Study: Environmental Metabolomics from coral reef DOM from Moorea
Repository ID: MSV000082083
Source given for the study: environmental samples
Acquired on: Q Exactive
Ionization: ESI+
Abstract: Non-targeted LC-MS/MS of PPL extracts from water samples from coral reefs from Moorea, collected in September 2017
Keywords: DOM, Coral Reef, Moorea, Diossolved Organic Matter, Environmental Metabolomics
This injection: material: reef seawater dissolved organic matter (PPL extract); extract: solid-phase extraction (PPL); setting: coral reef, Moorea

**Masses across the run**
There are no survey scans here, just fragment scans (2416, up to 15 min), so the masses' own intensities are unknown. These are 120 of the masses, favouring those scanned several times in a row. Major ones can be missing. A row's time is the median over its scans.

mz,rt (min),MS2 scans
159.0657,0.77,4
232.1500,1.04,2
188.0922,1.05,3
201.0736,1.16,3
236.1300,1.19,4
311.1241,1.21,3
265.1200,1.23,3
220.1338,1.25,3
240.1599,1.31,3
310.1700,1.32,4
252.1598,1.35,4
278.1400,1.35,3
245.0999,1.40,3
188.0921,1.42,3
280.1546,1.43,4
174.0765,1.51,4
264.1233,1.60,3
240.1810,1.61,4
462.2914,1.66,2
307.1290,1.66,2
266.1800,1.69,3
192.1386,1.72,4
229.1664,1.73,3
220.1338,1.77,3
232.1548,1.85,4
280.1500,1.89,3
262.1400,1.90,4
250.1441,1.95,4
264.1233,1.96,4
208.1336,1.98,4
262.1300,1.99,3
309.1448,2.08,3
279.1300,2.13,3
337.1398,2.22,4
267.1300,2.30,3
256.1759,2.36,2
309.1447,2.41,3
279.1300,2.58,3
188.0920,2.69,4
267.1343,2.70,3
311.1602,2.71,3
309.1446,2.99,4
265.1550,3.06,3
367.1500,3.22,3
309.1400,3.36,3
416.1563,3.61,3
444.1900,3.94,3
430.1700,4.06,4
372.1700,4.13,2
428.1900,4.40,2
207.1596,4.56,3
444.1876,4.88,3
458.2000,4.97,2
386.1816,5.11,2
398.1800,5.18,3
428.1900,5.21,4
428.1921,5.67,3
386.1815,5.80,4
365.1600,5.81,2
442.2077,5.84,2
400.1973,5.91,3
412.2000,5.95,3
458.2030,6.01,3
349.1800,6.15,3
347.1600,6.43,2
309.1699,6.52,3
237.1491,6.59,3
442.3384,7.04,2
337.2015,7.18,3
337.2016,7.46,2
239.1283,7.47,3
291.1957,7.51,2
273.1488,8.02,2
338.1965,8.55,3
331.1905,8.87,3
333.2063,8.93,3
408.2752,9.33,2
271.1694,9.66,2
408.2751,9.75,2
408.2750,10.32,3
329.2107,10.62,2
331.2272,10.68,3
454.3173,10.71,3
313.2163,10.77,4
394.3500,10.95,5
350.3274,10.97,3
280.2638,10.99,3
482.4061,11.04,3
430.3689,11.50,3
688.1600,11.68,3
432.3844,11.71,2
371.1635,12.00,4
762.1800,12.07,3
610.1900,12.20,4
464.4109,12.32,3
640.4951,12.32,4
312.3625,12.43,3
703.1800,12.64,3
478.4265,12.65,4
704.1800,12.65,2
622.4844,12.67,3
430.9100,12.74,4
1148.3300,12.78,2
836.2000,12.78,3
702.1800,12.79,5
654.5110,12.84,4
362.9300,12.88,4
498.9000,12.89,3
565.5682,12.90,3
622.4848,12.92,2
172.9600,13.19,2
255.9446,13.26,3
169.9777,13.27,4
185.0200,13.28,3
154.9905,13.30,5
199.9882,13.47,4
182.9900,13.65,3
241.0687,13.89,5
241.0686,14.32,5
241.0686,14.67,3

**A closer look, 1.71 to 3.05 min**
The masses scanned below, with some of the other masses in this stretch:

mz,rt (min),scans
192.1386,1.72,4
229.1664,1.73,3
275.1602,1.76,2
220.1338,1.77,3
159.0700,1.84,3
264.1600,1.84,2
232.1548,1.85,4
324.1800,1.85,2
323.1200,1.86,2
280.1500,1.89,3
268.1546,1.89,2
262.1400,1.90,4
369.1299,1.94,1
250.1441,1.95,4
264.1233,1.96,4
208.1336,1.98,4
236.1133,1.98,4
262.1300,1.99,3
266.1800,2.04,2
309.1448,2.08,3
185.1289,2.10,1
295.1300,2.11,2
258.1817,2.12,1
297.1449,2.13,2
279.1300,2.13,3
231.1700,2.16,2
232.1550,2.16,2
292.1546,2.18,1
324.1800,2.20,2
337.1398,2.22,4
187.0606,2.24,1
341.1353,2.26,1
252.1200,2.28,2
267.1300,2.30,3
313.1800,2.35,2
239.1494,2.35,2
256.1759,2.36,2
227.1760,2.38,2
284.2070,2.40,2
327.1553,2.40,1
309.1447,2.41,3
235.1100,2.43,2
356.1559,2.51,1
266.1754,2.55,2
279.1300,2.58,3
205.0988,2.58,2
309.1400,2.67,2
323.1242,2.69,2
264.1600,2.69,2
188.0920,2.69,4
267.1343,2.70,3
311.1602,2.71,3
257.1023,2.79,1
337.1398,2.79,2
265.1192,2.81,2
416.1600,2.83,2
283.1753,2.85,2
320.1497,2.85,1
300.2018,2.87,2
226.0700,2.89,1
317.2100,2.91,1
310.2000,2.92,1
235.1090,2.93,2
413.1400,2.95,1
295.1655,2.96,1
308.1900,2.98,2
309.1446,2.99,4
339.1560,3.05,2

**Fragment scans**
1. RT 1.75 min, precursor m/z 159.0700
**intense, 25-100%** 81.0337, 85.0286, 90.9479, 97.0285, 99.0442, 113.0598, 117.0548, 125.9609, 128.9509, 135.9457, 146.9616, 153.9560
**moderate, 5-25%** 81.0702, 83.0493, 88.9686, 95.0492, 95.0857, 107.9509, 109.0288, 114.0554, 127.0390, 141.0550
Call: Likely inorganic or metal-containing ion. This scan alone may not settle the call. (p = 0.78)

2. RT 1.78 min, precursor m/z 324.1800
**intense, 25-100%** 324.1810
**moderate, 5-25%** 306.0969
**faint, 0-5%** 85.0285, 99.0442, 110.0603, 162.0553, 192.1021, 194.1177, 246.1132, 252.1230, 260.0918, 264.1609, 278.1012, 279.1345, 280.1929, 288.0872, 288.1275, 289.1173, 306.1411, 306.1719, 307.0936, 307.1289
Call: Tentative composition C17H26NO5+. This scan alone may not settle the call.

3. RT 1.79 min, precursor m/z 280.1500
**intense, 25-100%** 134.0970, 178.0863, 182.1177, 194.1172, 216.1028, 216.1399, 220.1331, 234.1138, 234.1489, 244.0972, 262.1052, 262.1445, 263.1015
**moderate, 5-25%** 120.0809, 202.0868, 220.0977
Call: By mass alone: 134.0970 C9H12N+. Formula: undetermined. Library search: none.

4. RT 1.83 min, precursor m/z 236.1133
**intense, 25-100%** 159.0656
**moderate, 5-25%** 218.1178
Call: [M+NH4]+ of C9H14O6, probably triacetin, CC(=O)OCC(COC(C)=O)OC(C)=O. (p = 0.81).
Possible structures for C9H14O6 [M+NH4]+ (probability):
triacetin, CC(=O)OCC(COC(C)=O)OC(C)=O (0.81)
1,1-diacetyloxypropan-2-yl acetate, CC(=O)OC(C)C(OC(C)=O)OC(C)=O (0.04)
other (0.15)
Peak formulas, by exact mass:
159.0656 = C7H11O4+ loss of C2H7NO2

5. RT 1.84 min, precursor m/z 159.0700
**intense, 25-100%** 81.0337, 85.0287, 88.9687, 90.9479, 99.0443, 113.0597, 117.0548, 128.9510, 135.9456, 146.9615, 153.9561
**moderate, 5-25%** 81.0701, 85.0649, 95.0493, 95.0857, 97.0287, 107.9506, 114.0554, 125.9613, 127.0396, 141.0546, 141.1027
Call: Likely inorganic or metal-containing ion. This scan alone may not settle the call. (p = 0.78)

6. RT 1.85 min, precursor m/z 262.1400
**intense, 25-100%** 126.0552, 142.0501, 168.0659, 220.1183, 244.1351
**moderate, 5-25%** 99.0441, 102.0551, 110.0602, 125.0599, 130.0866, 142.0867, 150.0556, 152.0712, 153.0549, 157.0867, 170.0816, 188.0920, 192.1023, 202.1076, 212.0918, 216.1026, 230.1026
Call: By mass alone: 170.0816 C8H12NO3+, 168.0659 C8H10NO3+, 157.0867 C8H13O3+, 153.0549 C8H9O3+, 152.0712 C8H10NO2+, 142.0867 C7H12NO2+, 142.0501 C6H8NO3+, 130.0866 C6H12NO2+, 126.0552 C6H8NO2+, 125.0599 C7H9O2+, 110.0602 C6H8NO+, 102.0551 C4H8NO2+, 99.0441 C5H7O2+. Formula: undetermined. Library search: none.

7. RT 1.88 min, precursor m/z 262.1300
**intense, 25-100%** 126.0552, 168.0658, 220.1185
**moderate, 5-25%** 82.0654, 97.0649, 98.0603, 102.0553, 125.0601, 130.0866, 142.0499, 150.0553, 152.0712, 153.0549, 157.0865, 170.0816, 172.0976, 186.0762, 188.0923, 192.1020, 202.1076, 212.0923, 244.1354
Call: Composition C11H20NO6+; not identified further. (p = 1.00).
Peak formulas, by exact mass:
220.1185 = C9H18NO5+ loss of C2H2O
212.0923 = C10H14NO4+
202.1076 = C9H16NO4+ loss of C2H4O2
188.0923 = C8H14NO4+ loss of C3H6O2
186.0762 = C8H12NO4+ loss of C3H8O2
172.0976 = C8H14NO3+ loss of C3H6O3
170.0816 = C8H12NO3+ loss of C3H8O3
168.0658 = C8H10NO3+
157.0865 = C8H13O3+
153.0549 = C8H9O3+
152.0712 = C8H10NO2+
150.0553 = C8H8NO2+
142.0499 = C6H8NO3+
130.0866 = C6H12NO2+
126.0552 = C6H8NO2+
125.0601 = C7H9O2+
102.0553 = C4H8NO2+
98.0603 = C5H8NO+
97.0649 = C6H9O+
82.0654 = C5H8N+

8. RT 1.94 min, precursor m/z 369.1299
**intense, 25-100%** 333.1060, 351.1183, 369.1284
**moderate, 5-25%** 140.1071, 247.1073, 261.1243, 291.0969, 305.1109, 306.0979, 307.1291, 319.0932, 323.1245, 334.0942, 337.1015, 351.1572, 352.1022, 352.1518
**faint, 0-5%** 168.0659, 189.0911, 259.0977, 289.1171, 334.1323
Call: Composition C16H21N2O8+; not identified further. (p = 0.94).
Peak formulas, by exact mass:
369.1284 = C16H21N2O8+ (precursor)
352.1022 = C16H18NO8+ loss of NH3
351.1183 = C16H19N2O7+ loss of H2O
334.0942 = C16H16NO7+ loss of H2O + NH3
323.1245 = C15H19N2O6+ loss of CH2O2
319.0932 = C15H15N2O6+
307.1291 = C15H19N2O5+ loss of CH2O3
306.0979 = C15H16NO6+ loss of CH5NO2
305.1109 = C12H19NO8+•
291.0969 = C14H15N2O5+ loss of C2H6O3
261.1243 = C14H17N2O3+
259.0977 = C15H15O4+
247.1073 = C13H15N2O3+
189.0911 = C12H13O2+
168.0659 = C8H10NO3+
140.1071 = C8H14NO+

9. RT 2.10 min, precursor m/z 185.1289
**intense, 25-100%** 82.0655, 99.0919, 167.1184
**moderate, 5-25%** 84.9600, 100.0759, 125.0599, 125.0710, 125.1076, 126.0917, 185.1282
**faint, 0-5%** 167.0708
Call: Composition C9H17N2O2+; not identified further. (p = 0.98).
Peak formulas, by exact mass:
185.1282 = C9H17N2O2+ (precursor)
167.1184 = C9H15N2O+ loss of H2O
126.0917 = C7H12NO+ loss of C2H5NO
125.1076 = C7H13N2+ loss of C2H4O2
125.0710 = C6H9N2O+ loss of C3H8O
125.0599 = C7H9O2+ loss of C2H8N2
100.0759 = C5H10NO+ loss of C4H7NO
99.0919 = C5H11N2+ loss of C4H6O2
82.0655 = C5H8N+

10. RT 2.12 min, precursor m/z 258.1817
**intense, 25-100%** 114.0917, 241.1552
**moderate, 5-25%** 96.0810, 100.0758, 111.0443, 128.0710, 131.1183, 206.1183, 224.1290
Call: Ion C12H24N3O3+, likely [M+H]+ of C12H23N3O3; structure open. (p = 0.97). Likely class: Fatty Acyls.
Possible structures for C12H23N3O3 [M+H]+ (probability):
NC(=O)CCCCCNC(=O)CCCCC(N)=O (in silico) (0.18)
other (0.82)
Peak formulas, by exact mass:
241.1552 = C12H21N2O3+ loss of NH3
131.1183 = C6H15N2O+
128.0710 = C6H10NO2+
114.0917 = C6H12NO+
111.0443 = C6H7O2+
100.0758 = C5H10NO+
96.0810 = C6H10N+

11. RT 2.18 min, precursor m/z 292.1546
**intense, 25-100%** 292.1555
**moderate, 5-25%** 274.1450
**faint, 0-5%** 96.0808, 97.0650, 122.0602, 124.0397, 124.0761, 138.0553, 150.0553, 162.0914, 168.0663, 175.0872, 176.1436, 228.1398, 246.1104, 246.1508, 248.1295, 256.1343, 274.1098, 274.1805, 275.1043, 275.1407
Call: Composition C16H22NO4+; not identified further. (p = 0.99).
Peak formulas, by exact mass:
292.1555 = C16H22NO4+ (precursor)
274.1450 = C16H20NO3+ loss of H2O
256.1343 = C16H18NO2+ loss of 2 H2O
248.1295 = C14H18NO3+ loss of C2H4O
228.1398 = C15H18NO+ loss of CH2O2 + H2O
176.1436 = C12H18N+
168.0663 = C8H10NO3+
162.0914 = C10H12NO+
150.0553 = C8H8NO2+
138.0553 = C7H8NO2+
124.0761 = C7H10NO+
124.0397 = C6H6NO2+
122.0602 = C7H8NO+
97.0650 = C6H9O+
96.0808 = C6H10N+

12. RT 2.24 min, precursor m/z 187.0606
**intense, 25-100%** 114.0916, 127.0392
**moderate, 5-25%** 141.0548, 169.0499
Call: Ion C8H11O5+, likely [M+H]+ of C8H10O5; structure open. (p = 0.91).
Possible structures for C8H10O5 [M+H]+ (probability):
methyl 2-(3-methoxy-5-oxo-2H-furan-2-yl)acetate, COC(=O)CC1OC(=O)C=C1OC (0.17)
Kjellmanianone, COC(=O)C1(O)CC(OC)=CC1=O (0.10)
COC(=O)C1CC(OC)=CC(=O)O1 (in silico) (0.04)
methyl 2-(4-hydroxy-3-methyl-5-oxo-2H-furan-2-yl)acetate, COC(=O)CC1OC(=O)C(O)=C1C (0.04)
other (0.65)
Peak formulas, by exact mass:
169.0499 = C8H9O4+ loss of H2O
141.0548 = C7H9O3+ loss of CH2O2
127.0392 = C6H7O3+ loss of C2H4O2

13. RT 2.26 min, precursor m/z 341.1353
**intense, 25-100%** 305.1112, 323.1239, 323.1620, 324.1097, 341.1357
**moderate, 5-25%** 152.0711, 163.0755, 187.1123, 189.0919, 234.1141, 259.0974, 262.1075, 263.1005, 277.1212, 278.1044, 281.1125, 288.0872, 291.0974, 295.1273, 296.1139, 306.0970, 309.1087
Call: Composition C15H21N2O7+; not identified further. (p = 0.99).
Peak formulas, by exact mass:
341.1357 = C15H21N2O7+ (precursor)
324.1097 = C15H18NO7+ loss of NH3
323.1239 = C15H19N2O6+ loss of H2O
309.1087 = C14H17N2O6+ loss of CH4O
306.0970 = C15H16NO6+ loss of H2O + NH3
296.1139 = C14H18NO6+ loss of CH3NO
291.0974 = C14H15N2O5+
288.0872 = C15H14NO5+ loss of 2 H2O + NH3
281.1125 = C13H17N2O5+ loss of C2H4O2
262.1075 = C14H16NO4+ loss of CH5NO3
189.0919 = C12H13O2+
187.1123 = C13H15O+
163.0755 = C10H11O2+
152.0711 = C8H10NO2+

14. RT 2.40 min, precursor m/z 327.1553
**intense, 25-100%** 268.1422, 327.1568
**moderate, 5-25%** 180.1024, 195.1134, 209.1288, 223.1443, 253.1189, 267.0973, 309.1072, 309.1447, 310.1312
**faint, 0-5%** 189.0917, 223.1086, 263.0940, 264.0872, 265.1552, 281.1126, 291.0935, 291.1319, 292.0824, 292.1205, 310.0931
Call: Tentative composition C15H23N2O6+. (p = 0.52).
Peak formulas, by exact mass:
327.1568 = C15H23N2O6+ (precursor)
309.1447 = C15H21N2O5+ loss of H2O
281.1126 = C13H17N2O5+ loss of C2H6O
268.1422 = C13H20N2O4+•
267.0973 = C12H15N2O5+ loss of C3H8O
265.1552 = C14H21N2O3+ loss of CH2O3
264.0872 = C13H14NO5+
253.1189 = C12H17N2O4+ loss of C3H6O2
223.1443 = C12H19N2O2+
223.1086 = C11H15N2O3+
209.1288 = C11H17N2O2+
195.1134 = C10H15N2O2+
189.0917 = C12H13O2+
180.1024 = C10H14NO2+

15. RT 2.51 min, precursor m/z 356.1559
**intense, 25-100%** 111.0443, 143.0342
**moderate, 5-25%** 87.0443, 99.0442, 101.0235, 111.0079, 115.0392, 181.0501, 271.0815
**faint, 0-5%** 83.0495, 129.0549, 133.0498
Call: Ion C13H26NO10+, likely [M+NH4]+ of C13H22O10; structure open. (p = 0.97).
Peak formulas, by exact mass:
271.0815 = C12H15O7+
181.0501 = C9H9O4+
143.0342 = C6H7O4+
133.0498 = C5H9O4+
129.0549 = C6H9O3+
115.0392 = C5H7O3+
111.0443 = C6H7O2+
111.0079 = C5H3O3+
101.0235 = C4H5O3+
99.0442 = C5H7O2+
87.0443 = C4H7O2+
83.0495 = C5H7O+

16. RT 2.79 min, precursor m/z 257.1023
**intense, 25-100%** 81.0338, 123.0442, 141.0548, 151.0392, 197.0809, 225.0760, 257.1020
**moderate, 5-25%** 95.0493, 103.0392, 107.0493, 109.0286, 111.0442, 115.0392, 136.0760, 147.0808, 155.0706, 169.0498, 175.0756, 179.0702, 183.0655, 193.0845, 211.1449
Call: Composition C12H17O6+; not identified further. (p = 0.99).
Peak formulas, by exact mass:
257.1020 = C12H17O6+ (precursor)
225.0760 = C11H13O5+ loss of CH4O
197.0809 = C10H13O4+ loss of C2H4O2
183.0655 = C9H11O4+ loss of C3H6O2
179.0702 = C10H11O3+ loss of C2H6O3
175.0756 = C11H11O2+
169.0498 = C8H9O4+ loss of C4H8O2
155.0706 = C8H11O3+
151.0392 = C8H7O3+
147.0808 = C10H11O+
141.0548 = C7H9O3+
123.0442 = C7H7O2+
115.0392 = C5H7O3+
111.0442 = C6H7O2+
109.0286 = C6H5O2+
107.0493 = C7H7O+
103.0392 = C4H7O3+
95.0493 = C6H7O+
81.0338 = C5H5O+

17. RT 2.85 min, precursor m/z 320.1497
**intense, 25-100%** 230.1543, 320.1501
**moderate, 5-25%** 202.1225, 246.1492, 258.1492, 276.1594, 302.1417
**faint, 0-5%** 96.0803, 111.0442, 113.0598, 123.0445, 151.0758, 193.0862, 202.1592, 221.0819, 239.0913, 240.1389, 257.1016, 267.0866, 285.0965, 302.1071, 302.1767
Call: Ion C17H22NO5+, likely [M+H]+ of C17H21NO5; structure open. (p = 0.87).
Peak formulas, by exact mass:
320.1501 = C17H22NO5+ (precursor)
276.1594 = C16H22NO3+ loss of CO2
258.1492 = C16H20NO2+ loss of CH2O3
246.1492 = C15H20NO2+ loss of C2H2O3
240.1389 = C16H18NO+ loss of CH4O4
239.0913 = C12H15O5+ loss of C5H7N
230.1543 = C15H20NO+ loss of C2H2O4
221.0819 = C12H13O4+ loss of C5H9NO
202.1592 = C14H20N+
202.1225 = C13H16NO+
193.0862 = C11H13O3+
151.0758 = C9H11O2+
123.0445 = C7H7O2+
113.0598 = C6H9O2+
111.0442 = C6H7O2+
96.0803 = C6H10N+

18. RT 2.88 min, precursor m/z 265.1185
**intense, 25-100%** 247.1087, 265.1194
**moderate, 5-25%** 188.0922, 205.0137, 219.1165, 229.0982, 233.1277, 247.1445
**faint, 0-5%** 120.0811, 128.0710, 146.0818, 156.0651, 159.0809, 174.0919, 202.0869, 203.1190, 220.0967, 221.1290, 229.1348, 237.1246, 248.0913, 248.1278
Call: Tentative composition C13H17N2O4+. (p = 0.75).
Peak formulas, by exact mass:
265.1194 = C13H17N2O4+ (precursor)
248.0913 = C13H14NO4+ loss of NH3
247.1087 = C13H15N2O3+ loss of H2O
237.1246 = C12H17N2O3+ loss of CO
229.0982 = C13H13N2O2+ loss of 2 H2O
221.1290 = C12H17N2O2+ loss of CO2
220.0967 = C12H14NO3+ loss of CH3NO
203.1190 = C12H15N2O+ loss of CH2O3
202.0869 = C12H12NO2+ loss of CH5NO2
188.0922 = C8H14NO4+ loss of C5H3N
174.0919 = C11H12NO+ loss of C2H5NO3
159.0809 = C11H11O+
156.0651 = C7H10NO3+
146.0818 = C6H12NO3+
128.0710 = C6H10NO2+
120.0811 = C8H10N+

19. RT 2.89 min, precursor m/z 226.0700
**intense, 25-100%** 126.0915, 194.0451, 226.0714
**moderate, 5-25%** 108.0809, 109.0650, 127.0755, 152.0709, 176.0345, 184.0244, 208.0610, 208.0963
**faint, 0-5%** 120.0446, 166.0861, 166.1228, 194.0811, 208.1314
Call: Ion C10H12NO5+, likely [M+H]+ of C10H11NO5; structure open. (p = 0.89).
Peak formulas, by exact mass:
226.0714 = C10H12NO5+ (precursor)
208.0610 = C10H10NO4+ loss of H2O
194.0451 = C9H8NO4+ loss of CH4O
184.0244 = C7H6NO5+ loss of C3H6
176.0345 = C9H6NO3+
152.0709 = C8H10NO2+ loss of C2H2O3
127.0755 = C7H11O2+ loss of C3HNO3
126.0915 = C7H12NO+ loss of C3O4
120.0446 = C7H6NO+
109.0650 = C7H9O+
108.0809 = C7H10N+

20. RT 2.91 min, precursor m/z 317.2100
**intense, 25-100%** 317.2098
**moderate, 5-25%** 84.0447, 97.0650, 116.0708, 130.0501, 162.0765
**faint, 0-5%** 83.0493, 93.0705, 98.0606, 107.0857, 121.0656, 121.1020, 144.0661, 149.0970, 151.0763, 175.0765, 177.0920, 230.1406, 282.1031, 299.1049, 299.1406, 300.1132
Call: By mass alone: 151.0763 C9H11O2+, 149.0970 C10H13O+, 121.1020 C9H13+, 121.0656 C8H9O+, 116.0708 C5H10NO2+, 107.0857 C8H11+, 98.0606 C5H8NO+, 97.0650 C6H9O+, 93.0705 C7H9+, 84.0447 C4H6NO+, 83.0493 C5H7O+. Formula: undetermined. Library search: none.

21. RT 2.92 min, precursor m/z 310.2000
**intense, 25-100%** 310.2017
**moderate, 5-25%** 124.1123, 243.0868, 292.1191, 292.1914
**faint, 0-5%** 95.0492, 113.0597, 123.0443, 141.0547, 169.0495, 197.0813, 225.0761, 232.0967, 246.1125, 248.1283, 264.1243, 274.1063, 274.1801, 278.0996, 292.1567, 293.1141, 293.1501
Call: Tentative composition C17H28NO4+.

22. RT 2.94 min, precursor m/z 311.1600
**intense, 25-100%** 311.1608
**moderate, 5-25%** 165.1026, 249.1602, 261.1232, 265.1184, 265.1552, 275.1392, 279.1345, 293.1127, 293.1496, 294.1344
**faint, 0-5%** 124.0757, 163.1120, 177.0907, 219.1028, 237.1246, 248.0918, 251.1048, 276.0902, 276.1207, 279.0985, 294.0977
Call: Composition C15H23N2O5+; not identified further. This ion alone may not settle the call. (p = 0.95).
Peak formulas, by exact mass:
311.1608 = C15H23N2O5+ (precursor)
294.1344 = C15H20NO5+ loss of NH3
293.1496 = C15H21N2O4+ loss of H2O
279.1345 = C14H19N2O4+ loss of CH4O
275.1392 = C15H19N2O3+ loss of 2 H2O
265.1552 = C14H21N2O3+ loss of CH2O2
265.1184 = C13H17N2O4+ loss of C2H6O
261.1232 = C14H17N2O3+
249.1602 = C14H21N2O2+ loss of CH2O3
248.0918 = C13H14NO4+
237.1246 = C12H17N2O3+ loss of C3H6O2
219.1028 = C13H15O3+ loss of C2H8N2O2
177.0907 = C11H13O2+
165.1026 = C9H13N2O+
163.1120 = C11H15O+
124.0757 = C7H10NO+

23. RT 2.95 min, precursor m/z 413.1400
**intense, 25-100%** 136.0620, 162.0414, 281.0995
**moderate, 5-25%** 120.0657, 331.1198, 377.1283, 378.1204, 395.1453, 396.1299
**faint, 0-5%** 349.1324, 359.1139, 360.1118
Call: [M+H]+ of C15H20N6O8, probably N6-Threonylcarbamoyladenosine, CC(O)C(NC(=O)Nc1ncnc2c1ncn2C1OC(CO)C(O)C1O)C(=O)O. (p = 0.72).
Possible structures for C15H20N6O8 [M+H]+ (probability):
N6-Threonylcarbamoyladenosine, CC(O)C(NC(=O)Nc1ncnc2c1ncn2C1OC(CO)C(O)C1O)C(=O)O (0.72)
other (0.28)
Peak formulas, by exact mass:
281.0995 = C10H13N6O4+
162.0414 = C6H4N5O+
136.0620 = C5H6N5+ protonated adenine
120.0657 = C4H10NO3+

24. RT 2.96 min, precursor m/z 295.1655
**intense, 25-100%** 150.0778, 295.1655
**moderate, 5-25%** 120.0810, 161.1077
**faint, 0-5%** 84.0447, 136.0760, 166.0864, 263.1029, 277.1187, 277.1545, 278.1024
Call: Tentative composition C15H23N2O4+.

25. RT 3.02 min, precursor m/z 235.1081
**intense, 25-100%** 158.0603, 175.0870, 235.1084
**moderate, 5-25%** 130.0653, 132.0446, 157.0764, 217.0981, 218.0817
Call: Ion C12H15N2O3+, likely [M+H]+ of C12H14N2O3; structure open. (p = 0.93).
Possible structures for C12H14N2O3 [M+H]+ (probability):
COC(=O)C(N)CC1C(=O)Nc2ccccc21 (in silico) (0.15)
COC(=O)CC1c2ccccc2NC(=O)C1N (0.05)
COC(=O)C1CC2c3ccccc3NOC2N1 (0.05)
COC(=O)C1CC2(O)c3ccccc3NC2N1 (0.05)
other (0.70)
Peak formulas, by exact mass:
235.1084 = C12H15N2O3+ (precursor)
218.0817 = C12H12NO3+ loss of NH3
217.0981 = C12H13N2O2+ loss of H2O
175.0870 = C10H11N2O+ loss of C2H4O2
158.0603 = C10H8NO+ loss of C2H7NO2
157.0764 = C10H9N2+ loss of C2H6O3
132.0446 = C8H6NO+
130.0653 = C9H8N+

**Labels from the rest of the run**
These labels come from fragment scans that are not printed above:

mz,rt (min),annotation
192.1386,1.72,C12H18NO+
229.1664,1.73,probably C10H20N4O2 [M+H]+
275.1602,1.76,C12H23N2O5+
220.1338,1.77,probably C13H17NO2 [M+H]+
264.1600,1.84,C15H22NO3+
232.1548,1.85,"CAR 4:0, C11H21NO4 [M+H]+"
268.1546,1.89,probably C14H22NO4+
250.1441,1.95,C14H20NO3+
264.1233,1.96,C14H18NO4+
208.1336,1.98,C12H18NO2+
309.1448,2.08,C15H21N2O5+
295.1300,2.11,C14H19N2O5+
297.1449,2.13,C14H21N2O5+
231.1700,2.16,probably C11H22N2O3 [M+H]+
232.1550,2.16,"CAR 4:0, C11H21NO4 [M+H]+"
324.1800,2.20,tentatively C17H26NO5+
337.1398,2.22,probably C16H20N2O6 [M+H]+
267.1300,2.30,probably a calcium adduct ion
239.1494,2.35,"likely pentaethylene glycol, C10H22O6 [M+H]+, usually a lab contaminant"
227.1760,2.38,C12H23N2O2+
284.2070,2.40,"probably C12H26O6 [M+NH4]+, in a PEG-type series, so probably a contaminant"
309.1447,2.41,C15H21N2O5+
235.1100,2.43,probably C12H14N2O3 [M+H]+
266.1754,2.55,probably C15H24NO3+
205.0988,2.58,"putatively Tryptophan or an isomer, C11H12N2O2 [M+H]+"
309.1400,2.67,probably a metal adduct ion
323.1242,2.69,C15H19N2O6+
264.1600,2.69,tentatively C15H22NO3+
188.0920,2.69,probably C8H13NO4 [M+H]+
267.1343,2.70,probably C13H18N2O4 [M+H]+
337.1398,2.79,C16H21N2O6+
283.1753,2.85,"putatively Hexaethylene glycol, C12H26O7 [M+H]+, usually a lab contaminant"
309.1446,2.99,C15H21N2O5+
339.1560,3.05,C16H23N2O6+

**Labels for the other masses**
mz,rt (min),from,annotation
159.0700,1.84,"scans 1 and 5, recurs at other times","probably an inorganic or metal-containing ion (perhaps background, or a peak's tail)"
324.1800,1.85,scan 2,tentatively C17H26NO5+
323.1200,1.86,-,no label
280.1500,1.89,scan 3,no label
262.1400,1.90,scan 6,no label
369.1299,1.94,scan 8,C16H21N2O8+
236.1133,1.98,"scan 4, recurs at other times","likely triacetin, C9H14O6 [M+NH4]+ (perhaps background, or a peak's tail)"
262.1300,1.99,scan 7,C11H20NO6+
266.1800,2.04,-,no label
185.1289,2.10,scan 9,C9H17N2O2+
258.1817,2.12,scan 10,probably C12H23N3O3 [M+H]+
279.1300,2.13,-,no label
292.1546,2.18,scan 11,C16H22NO4+
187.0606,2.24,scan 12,probably C8H10O5 [M+H]+
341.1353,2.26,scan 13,C15H21N2O7+
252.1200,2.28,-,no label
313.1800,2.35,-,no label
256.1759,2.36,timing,"probably [M+NH4]+ of the molecule that gives 239.1494 (likely pentaethylene glycol), usually a lab contaminant"
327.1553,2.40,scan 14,tentatively C15H23N2O6+
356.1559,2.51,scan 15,probably C13H22O10 [M+NH4]+
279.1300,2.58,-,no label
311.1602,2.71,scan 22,probably C15H23N2O5+
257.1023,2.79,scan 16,C12H17O6+
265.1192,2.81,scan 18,tentatively C13H17N2O4+
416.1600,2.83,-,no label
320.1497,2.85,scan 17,probably C17H21NO5 [M+H]+
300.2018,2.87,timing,"probably [M+NH4]+ of the molecule that gives 283.1753 (putatively Hexaethylene glycol), usually a lab contaminant"
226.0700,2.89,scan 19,probably C10H11NO5 [M+H]+
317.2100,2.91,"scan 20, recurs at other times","no label (perhaps background, or a peak's tail)"
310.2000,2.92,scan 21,tentatively C17H28NO4+
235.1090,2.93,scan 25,probably C12H14N2O3 [M+H]+
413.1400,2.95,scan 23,"likely N6-Threonylcarbamoyladenosine, C15H20N6O8 [M+H]+"
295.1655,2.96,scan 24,tentatively C15H23N2O4+
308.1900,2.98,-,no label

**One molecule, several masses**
- At 2.35 min, 2 masses probably come from one molecule, likely pentaethylene glycol (C10H22O6), usually a lab contaminant: 239.1494 [M+H]+ and 256.1759 [M+NH4]+.
- At 2.85 min, 2 masses probably come from one molecule, putatively Hexaethylene glycol (C12H26O7), usually a lab contaminant: 283.1753 [M+H]+ and 300.2018 [M+NH4]+.